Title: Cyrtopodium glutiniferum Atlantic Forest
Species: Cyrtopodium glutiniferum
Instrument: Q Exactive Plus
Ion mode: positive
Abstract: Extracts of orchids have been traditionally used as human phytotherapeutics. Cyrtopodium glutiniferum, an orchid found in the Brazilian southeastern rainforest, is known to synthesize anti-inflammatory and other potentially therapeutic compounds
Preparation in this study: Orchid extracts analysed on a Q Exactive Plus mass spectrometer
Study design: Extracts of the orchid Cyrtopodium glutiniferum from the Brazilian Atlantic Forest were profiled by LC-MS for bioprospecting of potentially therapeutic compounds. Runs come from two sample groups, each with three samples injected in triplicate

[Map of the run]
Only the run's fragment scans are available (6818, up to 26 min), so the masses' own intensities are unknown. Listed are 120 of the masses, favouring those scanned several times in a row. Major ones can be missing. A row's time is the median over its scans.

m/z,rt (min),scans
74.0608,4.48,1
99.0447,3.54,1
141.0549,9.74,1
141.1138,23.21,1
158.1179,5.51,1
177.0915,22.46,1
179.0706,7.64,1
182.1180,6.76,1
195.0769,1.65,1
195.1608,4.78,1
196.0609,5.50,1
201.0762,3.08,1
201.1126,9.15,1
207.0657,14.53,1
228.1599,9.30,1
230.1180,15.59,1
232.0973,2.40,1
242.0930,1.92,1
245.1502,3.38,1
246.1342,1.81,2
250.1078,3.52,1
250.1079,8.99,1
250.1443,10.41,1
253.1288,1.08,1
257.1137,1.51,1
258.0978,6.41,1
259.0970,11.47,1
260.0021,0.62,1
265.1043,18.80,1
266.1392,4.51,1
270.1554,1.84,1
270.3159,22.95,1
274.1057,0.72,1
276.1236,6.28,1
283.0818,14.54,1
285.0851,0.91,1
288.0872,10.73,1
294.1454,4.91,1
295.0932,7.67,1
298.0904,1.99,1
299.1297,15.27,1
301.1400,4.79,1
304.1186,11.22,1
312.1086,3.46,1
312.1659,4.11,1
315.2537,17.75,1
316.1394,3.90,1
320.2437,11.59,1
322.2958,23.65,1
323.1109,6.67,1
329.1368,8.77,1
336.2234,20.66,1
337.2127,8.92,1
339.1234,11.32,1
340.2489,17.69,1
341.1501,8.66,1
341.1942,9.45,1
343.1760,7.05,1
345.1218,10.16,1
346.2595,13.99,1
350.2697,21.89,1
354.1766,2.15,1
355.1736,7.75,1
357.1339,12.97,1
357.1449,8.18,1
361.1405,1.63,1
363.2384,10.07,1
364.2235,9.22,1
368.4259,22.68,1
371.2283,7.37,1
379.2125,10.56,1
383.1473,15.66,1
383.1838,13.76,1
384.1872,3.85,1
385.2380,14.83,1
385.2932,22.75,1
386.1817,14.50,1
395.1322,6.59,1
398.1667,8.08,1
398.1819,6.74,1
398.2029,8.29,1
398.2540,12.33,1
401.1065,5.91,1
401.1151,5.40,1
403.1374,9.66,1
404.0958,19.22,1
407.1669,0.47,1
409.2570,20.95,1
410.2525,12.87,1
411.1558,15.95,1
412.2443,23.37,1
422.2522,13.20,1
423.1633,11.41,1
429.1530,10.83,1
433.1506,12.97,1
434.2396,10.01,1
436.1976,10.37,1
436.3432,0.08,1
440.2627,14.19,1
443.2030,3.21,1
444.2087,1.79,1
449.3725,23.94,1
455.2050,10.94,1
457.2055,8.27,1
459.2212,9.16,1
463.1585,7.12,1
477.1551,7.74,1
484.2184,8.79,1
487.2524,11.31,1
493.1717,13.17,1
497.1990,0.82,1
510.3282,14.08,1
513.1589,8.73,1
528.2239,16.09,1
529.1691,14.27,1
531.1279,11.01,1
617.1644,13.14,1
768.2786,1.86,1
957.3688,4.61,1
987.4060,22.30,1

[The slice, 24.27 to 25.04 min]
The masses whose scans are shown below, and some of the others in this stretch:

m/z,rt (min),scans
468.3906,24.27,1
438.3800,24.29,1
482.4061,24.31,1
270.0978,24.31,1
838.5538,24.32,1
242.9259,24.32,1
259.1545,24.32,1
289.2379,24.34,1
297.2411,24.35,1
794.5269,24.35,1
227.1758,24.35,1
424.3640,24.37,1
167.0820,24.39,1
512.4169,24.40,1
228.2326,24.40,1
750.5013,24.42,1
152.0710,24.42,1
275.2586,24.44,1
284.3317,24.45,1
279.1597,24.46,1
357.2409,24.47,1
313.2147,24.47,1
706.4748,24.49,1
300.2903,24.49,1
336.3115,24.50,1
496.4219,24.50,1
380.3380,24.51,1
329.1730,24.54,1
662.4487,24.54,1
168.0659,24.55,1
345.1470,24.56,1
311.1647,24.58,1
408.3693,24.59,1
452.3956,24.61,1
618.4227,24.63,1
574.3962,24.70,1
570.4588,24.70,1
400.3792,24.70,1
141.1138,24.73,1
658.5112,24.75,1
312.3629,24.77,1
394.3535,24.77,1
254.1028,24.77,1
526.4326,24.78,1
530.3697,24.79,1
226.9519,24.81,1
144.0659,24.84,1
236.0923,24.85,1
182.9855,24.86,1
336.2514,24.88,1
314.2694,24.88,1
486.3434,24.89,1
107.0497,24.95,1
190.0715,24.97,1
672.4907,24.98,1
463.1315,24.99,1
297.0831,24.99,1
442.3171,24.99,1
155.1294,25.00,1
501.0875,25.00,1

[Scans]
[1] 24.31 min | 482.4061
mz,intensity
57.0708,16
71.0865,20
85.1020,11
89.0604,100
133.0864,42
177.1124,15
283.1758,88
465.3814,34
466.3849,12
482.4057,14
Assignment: C25H56NO7+; most likely C25H52O7 as [M+NH4]+. No structure assigned. Class: Organooxygen compounds.
Peak formulas, by exact mass: m/z 482.4057 C25H56NO7+ (precursor); m/z 465.3814 C25H53O7+ loss of NH3; m/z 283.1758 C12H27O7+; m/z 85.1020 C6H13+; m/z 71.0865 C5H11+; m/z 57.0708 C4H9+
Possible structures for C25H52O7 [M+NH4]+ (probability): CCCCCCCCCCCCCOCCOCCOCCOCCOCCOCCO (28%); CCCCCCCCCCCC(C)OCCOCCOCCOCCOCCOCCO (in silico) (6%); not listed (66%)

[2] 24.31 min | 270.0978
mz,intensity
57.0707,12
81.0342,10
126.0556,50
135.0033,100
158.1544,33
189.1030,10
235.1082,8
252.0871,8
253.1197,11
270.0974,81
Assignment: Ion formula probably C12H16NO6+. The call may need more than this one scan.

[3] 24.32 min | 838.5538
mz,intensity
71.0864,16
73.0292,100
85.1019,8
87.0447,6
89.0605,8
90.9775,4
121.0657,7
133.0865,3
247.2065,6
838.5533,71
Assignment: C42H80NO15+; most likely C42H76O15 as [M+NH4]+. No structure assigned.
Peak formulas, by exact mass: m/z 838.5533 C42H80NO15+ (precursor); m/z 247.2065 C17H27O+; m/z 121.0657 C8H9O+; m/z 89.0605 C4H9O2+; m/z 87.0447 C4H7O2+; m/z 85.1019 C6H13+; m/z 73.0292 C3H5O2+; m/z 71.0864 C5H11+
Possible structures for C42H76O15 [M+NH4]+ (probability): CCCCCCCCCc1ccc(OCCOCCOCCOCCOCCOCCOCCOCCOCCOCCOCCOCCOCCC(=O)O)cc1 (20%); CCCCCCCCCc1ccc(OCCOCCOCCOCCOCCOCCOCCOCCOCCOCCOCCOCCOCCOC=O)cc1 (in silico) (13%); CCCCCCCCCc1ccc(OCCOCCOCCOCCOCCOCCOCCOCCOCCOCCOCCOCCOCC(=O)OC)cc1 (5%); not listed (62%)

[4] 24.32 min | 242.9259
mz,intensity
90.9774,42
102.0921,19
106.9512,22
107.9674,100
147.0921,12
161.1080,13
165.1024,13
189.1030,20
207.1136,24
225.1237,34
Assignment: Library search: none. No formula scored well.

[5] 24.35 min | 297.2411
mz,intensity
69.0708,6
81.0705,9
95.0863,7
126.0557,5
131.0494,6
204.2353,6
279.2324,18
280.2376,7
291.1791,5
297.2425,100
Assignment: Ion formula probably C16H34NaO3+. Another ion of the same compound would help confirm this.

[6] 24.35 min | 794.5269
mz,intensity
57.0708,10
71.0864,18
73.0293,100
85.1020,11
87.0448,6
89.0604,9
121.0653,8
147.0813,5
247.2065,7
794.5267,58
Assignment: C40H76NO14+; most likely C40H72O14 as [M+NH4]+. No structure assigned.
Peak formulas, by exact mass: m/z 794.5267 C40H76NO14+ (precursor); m/z 247.2065 C17H27O+; m/z 147.0813 C10H11O+; m/z 121.0653 C8H9O+; m/z 89.0604 C4H9O2+; m/z 87.0448 C4H7O2+; m/z 85.1020 C6H13+; m/z 73.0293 C3H5O2+; m/z 71.0864 C5H11+; m/z 57.0708 C4H9+
Possible structures for C40H72O14 [M+NH4]+ (probability): CCCCCCCCCc1ccc(OCCOCCOCCOCCOCCOCCOCCOCCOCCOCCOCCOCC(=O)OC)cc1 (12%); CCCCCCCCCc1ccc(OCCOCCOCCOCCOCCOCCOCCOCCOCCOCCOCCOCCC(=O)O)cc1 (10%); CCCCCCCCCc1ccc(OCCOCCOCCOCCOCCOCCOCCOCCOCCOCCOCCOCCOC=O)cc1 (in silico) (6%); not listed (72%)

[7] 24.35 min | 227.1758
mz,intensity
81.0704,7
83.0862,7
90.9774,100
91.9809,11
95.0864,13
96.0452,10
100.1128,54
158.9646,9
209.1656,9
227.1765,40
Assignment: Ion formula probably C12H23N2O2+. This scan alone may not settle the call.

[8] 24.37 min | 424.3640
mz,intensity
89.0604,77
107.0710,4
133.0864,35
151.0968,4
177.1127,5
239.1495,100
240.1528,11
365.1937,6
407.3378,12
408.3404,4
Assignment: [M+NH4]+ of C22H46O6; probably Laureth-5, CCCCCCCCCCCCOCCOCCOCCOCCOCCO or a near isomer. Class: Organooxygen compounds.
Peak formulas, by exact mass: m/z 407.3378 C22H47O6+ loss of NH3; m/z 239.1495 C10H23O6+
Possible structures for C22H46O6 [M+NH4]+ (probability): Laureth-5, CCCCCCCCCCCCOCCOCCOCCOCCOCCO (25%); CCCCCCCCCCC(C)OCCOCCOCCOCCOCCO (17%); CCCCCCCCCC(CC)OCCOCCOCCOCCOCCO (9%); CCCCCCCC(CCCC)OCCOCCOCCOCCOCCO (4%); not listed (45%)

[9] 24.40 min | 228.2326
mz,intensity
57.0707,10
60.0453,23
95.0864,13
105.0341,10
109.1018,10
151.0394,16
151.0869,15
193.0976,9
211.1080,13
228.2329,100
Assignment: C14H30NO+; most likely C14H29NO as [M+H]+. No structure assigned.

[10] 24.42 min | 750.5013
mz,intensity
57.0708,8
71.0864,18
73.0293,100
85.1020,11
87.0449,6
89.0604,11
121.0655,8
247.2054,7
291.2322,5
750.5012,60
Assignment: C38H72NO13+; most likely C38H68O13 as [M+NH4]+. No structure assigned. Class: Phenol ethers.
Peak formulas, by exact mass: m/z 750.5012 C38H72NO13+ (precursor); m/z 121.0655 C8H9O+; m/z 89.0604 C4H9O2+; m/z 87.0449 C4H7O2+; m/z 85.1020 C6H13+; m/z 73.0293 C3H5O2+; m/z 71.0864 C5H11+; m/z 57.0708 C4H9+
Possible structures for C38H68O13 [M+NH4]+ (probability): CCCCCCCCCc1ccc(OCCOCCOCCOCCOCCOCCOCCOCCOCCOCCOCCC(=O)O)cc1 (13%); CCCCCCCCCc1ccc(OCCOCCOCCOCCOCCOCCOCCOCCOCCOCCOCC(=O)OC)cc1 (10%); CCCCCCCCCc1ccc(OCCOCCOCCOCCOCCOCCOCCOCCOCCOCCOCCOC=O)cc1 (in silico) (10%); not listed (67%)

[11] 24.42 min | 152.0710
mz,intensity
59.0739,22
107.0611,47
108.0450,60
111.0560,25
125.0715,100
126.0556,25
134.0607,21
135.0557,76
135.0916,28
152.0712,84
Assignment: Composition C8H10NO2+; not identified further.

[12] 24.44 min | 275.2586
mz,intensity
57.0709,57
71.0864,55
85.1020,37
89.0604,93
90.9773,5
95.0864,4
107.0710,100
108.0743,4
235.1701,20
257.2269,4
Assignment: [M+H]+ of C16H34O3; probably 2-(2-dodecoxyethoxy)ethanol, CCCCCCCCCCCCOCCOCCO or a near isomer. Class: Organooxygen compounds.
Peak formulas, by exact mass: m/z 107.0710 C4H11O3+; m/z 95.0864 C7H11+; m/z 85.1020 C6H13+; m/z 71.0864 C5H11+; m/z 57.0709 C4H9+

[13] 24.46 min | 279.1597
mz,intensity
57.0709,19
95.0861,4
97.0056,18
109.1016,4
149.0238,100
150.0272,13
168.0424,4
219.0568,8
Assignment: C16H23O4+; most likely C16H22O4 as [M+H]+. No structure assigned. Class: Benzene and substituted derivatives.
Peak formulas, by exact mass: m/z 149.0238 C8H5O3+; m/z 57.0709 C4H9+

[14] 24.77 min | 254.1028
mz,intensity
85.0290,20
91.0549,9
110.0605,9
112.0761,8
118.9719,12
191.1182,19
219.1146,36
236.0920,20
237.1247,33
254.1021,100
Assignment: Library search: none. No formula scored well. Mass differences fit H2O to 236.0920. Fragments with one fitting formula: 112.0761 C6H10NO+, 110.0605 C6H8NO+, 91.0549 C7H7+, 85.0290 C4H5O2+. Commonly read as 91.0549 (benzyl or tropylium), though other structures fit.

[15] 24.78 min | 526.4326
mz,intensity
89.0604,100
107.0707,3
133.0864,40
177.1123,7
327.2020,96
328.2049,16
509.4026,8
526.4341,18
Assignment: C27H60NO8+; most likely C27H56O8 as [M+NH4]+. No structure assigned. Class: Organooxygen compounds.
Possible structures for C27H56O8 [M+NH4]+ (probability): CCCCCCCCCCCCCOCCOCCOCCOCCOCCOCCOCCO (12%); CCCCCCCCCCCC(C)OCCOCCOCCOCCOCCOCCOCCO (in silico) (6%); not listed (82%)

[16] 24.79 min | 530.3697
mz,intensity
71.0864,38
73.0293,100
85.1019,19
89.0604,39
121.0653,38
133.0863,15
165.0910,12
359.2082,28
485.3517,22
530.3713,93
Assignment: Tentatively CCCCCCCCc1ccc(OCCOCCOCCOCCOCCOCCOCC=O)cc1 or a related isomer (C28H48O8, [M+NH4]+).
Peak formulas, by exact mass: m/z 530.3713 C28H52NO8+ (precursor); m/z 359.2082 C18H31O7+; m/z 165.0910 C10H13O2+; m/z 121.0653 C8H9O+; m/z 85.1019 C6H13+; m/z 73.0293 C3H5O2+; m/z 71.0864 C5H11+

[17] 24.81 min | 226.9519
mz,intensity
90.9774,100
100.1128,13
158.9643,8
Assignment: Likely salt cluster ion.

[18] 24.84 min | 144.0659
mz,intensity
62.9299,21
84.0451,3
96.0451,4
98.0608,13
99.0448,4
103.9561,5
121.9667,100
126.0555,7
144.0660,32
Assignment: Composition C6H10NO3+; not identified further. Possibly formed in the source. Some main peaks are unassigned, so the spectrum may be mixed.

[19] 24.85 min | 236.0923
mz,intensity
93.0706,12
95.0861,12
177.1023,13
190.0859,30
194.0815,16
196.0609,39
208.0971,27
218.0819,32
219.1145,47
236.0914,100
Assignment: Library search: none. No formula scored well. Mass differences fit H2O to 218.0819, CO to 208.0971, C2H2O to 194.0815. Fragments with one fitting formula: 95.0861 C7H11+, 93.0706 C7H9+.

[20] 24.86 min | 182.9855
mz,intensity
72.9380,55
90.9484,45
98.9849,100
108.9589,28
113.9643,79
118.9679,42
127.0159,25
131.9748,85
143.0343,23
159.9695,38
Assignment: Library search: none. No formula scored well.

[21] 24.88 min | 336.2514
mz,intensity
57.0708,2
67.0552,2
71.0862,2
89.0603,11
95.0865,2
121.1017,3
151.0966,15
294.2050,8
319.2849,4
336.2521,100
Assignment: Ion formula probably C18H35NNaO3+.
Peak formulas, by exact mass: m/z 336.2521 C18H35NNaO3+ (precursor); m/z 294.2050 C15H29NNaO3+ loss of C3H6; m/z 121.1017 C9H13+; m/z 95.0865 C7H11+; m/z 71.0862 C5H11+; m/z 67.0552 C5H7+; m/z 57.0708 C4H9+

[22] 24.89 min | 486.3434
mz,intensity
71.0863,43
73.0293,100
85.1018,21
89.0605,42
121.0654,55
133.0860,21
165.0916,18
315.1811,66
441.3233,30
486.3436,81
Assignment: C26H48NO7+; most likely C26H44O7 as [M+NH4]+. No structure assigned.
Peak formulas, by exact mass: m/z 486.3436 C26H48NO7+ (precursor); m/z 441.3233 C25H45O6+ loss of CH3NO; m/z 315.1811 C16H27O6+; m/z 165.0916 C10H13O2+; m/z 121.0654 C8H9O+; m/z 85.1018 C6H13+; m/z 73.0293 C3H5O2+; m/z 71.0863 C5H11+

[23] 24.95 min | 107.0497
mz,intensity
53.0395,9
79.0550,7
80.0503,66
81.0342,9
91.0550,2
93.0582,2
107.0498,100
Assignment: Composition C7H7O+; not identified further.

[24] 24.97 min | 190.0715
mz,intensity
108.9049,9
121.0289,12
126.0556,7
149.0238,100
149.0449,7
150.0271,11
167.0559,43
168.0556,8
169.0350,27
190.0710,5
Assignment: Ion formula probably C7H12NO5+. The call may need more than this one scan. Some main peaks are unassigned, so the spectrum may be mixed.

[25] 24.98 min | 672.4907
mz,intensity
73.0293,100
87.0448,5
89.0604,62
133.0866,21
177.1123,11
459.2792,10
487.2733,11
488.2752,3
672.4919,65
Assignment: C33H70NO12+; most likely C33H66O12 as [M+NH4]+. No structure assigned.
Peak formulas, by exact mass: m/z 672.4919 C33H70NO12+ (precursor); m/z 177.1123 C8H17O4+; m/z 133.0866 C6H13O3+; m/z 89.0604 C4H9O2+; m/z 87.0448 C4H7O2+; m/z 73.0293 C3H5O2+

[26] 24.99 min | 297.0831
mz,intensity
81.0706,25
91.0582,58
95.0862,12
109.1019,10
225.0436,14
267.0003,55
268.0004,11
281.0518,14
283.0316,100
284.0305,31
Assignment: Likely iron adduct ion: FeC10H25O4S+.

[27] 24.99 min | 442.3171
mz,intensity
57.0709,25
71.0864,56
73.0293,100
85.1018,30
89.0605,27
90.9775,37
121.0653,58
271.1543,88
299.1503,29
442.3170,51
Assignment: C24H44NO6+; most likely C24H40O6 as [M+NH4]+. No structure assigned.
Peak formulas, by exact mass: m/z 442.3170 C24H44NO6+ (precursor); m/z 299.1503 C15H23O6+; m/z 121.0653 C8H9O+; m/z 85.1018 C6H13+; m/z 73.0293 C3H5O2+; m/z 71.0864 C5H11+; m/z 57.0709 C4H9+

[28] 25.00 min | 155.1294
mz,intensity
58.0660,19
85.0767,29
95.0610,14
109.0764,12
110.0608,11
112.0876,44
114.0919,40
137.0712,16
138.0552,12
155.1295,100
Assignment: C7H15N4+; most likely C7H14N4 as [M+H]+. No structure assigned.
Peak formulas, by exact mass: m/z 155.1295 C7H15N4+ (precursor); m/z 112.0876 C5H10N3+ loss of C2H5N; m/z 109.0764 C6H9N2+ loss of CH6N2; m/z 95.0610 C5H7N2+ loss of C2H8N2; m/z 85.0767 C4H9N2+ loss of C3H6N2; m/z 58.0660 C3H8N+ loss of C4H7N3

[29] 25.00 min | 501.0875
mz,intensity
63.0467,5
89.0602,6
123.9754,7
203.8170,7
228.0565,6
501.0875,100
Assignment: Ion formula probably C23H21F3KN2O3S+. Another ion of the same compound would help confirm this.

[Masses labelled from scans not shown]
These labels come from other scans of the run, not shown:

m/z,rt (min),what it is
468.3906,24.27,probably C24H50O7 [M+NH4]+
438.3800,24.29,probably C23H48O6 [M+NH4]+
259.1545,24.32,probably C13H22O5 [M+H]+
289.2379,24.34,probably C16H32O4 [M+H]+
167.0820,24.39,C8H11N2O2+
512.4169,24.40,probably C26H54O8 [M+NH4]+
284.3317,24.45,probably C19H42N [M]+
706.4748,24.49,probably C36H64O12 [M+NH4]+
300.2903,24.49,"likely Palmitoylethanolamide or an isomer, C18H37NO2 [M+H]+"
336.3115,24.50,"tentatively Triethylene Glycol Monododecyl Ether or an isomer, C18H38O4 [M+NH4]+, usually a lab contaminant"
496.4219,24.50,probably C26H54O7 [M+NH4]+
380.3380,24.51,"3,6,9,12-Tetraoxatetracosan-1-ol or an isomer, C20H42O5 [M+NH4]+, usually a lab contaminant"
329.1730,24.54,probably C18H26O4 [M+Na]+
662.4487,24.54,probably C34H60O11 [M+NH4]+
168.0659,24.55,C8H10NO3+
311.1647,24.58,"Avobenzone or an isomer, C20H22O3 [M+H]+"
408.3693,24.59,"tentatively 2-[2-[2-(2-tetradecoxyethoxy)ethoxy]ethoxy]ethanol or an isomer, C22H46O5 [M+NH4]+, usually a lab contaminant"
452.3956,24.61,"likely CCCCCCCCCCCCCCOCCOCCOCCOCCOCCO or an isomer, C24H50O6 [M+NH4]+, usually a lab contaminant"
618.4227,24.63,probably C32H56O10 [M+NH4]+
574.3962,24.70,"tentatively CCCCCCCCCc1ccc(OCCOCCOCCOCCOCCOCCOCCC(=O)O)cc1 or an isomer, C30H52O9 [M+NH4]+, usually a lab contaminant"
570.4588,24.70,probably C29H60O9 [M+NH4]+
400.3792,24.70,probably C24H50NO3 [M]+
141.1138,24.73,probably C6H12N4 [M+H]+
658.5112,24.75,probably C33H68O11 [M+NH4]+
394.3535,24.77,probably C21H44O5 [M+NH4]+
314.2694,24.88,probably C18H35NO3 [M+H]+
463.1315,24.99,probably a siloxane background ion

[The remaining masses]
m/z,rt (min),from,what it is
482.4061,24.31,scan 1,probably C25H52O7 [M+NH4]+
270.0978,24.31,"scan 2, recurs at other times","tentatively C12H16NO6+ (perhaps background, or a peak's tail)"
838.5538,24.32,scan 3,probably C42H76O15 [M+NH4]+
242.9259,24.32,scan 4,unknown
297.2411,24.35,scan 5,tentatively C16H34NaO3+
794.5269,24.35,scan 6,probably C40H72O14 [M+NH4]+
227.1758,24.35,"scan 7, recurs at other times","tentatively C12H23N2O2+ (perhaps background, or a peak's tail)"
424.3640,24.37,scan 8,"likely Laureth-5 or an isomer, C22H46O6 [M+NH4]+, usually a lab contaminant"
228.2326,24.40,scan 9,probably C14H29NO [M+H]+
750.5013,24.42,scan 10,probably C38H68O13 [M+NH4]+
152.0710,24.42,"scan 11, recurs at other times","probably C8H10NO2+ (perhaps background, or a peak's tail)"
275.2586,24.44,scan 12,"likely 2-(2-dodecoxyethoxy)ethanol or an isomer, C16H34O3 [M+H]+, usually a lab contaminant"
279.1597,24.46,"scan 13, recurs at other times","probably C16H22O4 [M+H]+ (perhaps background, or a peak's tail)"
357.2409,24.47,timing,"probably [M+K]+ of the molecule that gives 336.3115 (tentatively Triethylene Glycol Monododecyl Ether or an isomer), usually a lab contaminant"
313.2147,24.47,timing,"probably [M+K]+ of the molecule that gives 275.2586 (likely 2-(2-dodecoxyethoxy)ethanol or an isomer), usually a lab contaminant"
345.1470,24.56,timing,probably [M+K]+ of the molecule that gives 329.1730 (C18H26O4)
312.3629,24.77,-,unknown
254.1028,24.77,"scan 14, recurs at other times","unknown (perhaps background, or a peak's tail)"
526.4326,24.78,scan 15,probably C27H56O8 [M+NH4]+
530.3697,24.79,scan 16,"tentatively CCCCCCCCc1ccc(OCCOCCOCCOCCOCCOCCOCC=O)cc1 or an isomer, C28H48O8 [M+NH4]+, usually a lab contaminant"
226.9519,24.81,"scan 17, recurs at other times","probably a salt cluster ion (perhaps background, or a peak's tail)"
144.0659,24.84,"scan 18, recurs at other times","probably C6H10NO3+ (the spectrum may be mixed) (perhaps background, or a peak's tail)"
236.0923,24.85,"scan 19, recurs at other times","unknown (perhaps background, or a peak's tail)"
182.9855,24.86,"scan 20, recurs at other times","unknown (perhaps background, or a peak's tail)"
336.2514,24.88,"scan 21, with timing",probably [M+Na]+ of the molecule that gives 314.2694 (C18H35NO3)
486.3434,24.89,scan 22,probably C26H44O7 [M+NH4]+
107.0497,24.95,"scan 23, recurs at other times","probably C7H7O+ (perhaps background, or a peak's tail)"
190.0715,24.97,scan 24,tentatively C7H12NO5+ (the spectrum may be mixed)
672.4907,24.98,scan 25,probably C33H66O12 [M+NH4]+
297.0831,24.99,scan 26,probably an iron adduct ion
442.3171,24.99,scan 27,probably C24H40O6 [M+NH4]+
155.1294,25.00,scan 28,probably C7H14N4 [M+H]+
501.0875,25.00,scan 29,tentatively C23H21F3KN2O3S+

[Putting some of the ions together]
- At 24.44 min, 2 masses probably come from one molecule, likely 2-(2-dodecoxyethoxy)ethanol or an isomer (C16H34O3), usually a lab contaminant: 275.2586 [M+H]+ and 313.2147 [M+K]+.
- At 24.50 min, 2 masses probably come from one molecule, tentatively Triethylene Glycol Monododecyl Ether or an isomer (C18H38O4), usually a lab contaminant: 336.3115 [M+NH4]+ and 357.2409 [M+K]+.
- At 24.54 min, 2 masses probably come from one molecule, C18H26O4: 329.1730 [M+Na]+ and 345.1470 [M+K]+.
- At 24.88 min, 2 masses probably come from one molecule, C18H35NO3: 314.2694 [M+H]+ and 336.2514 [M+Na]+.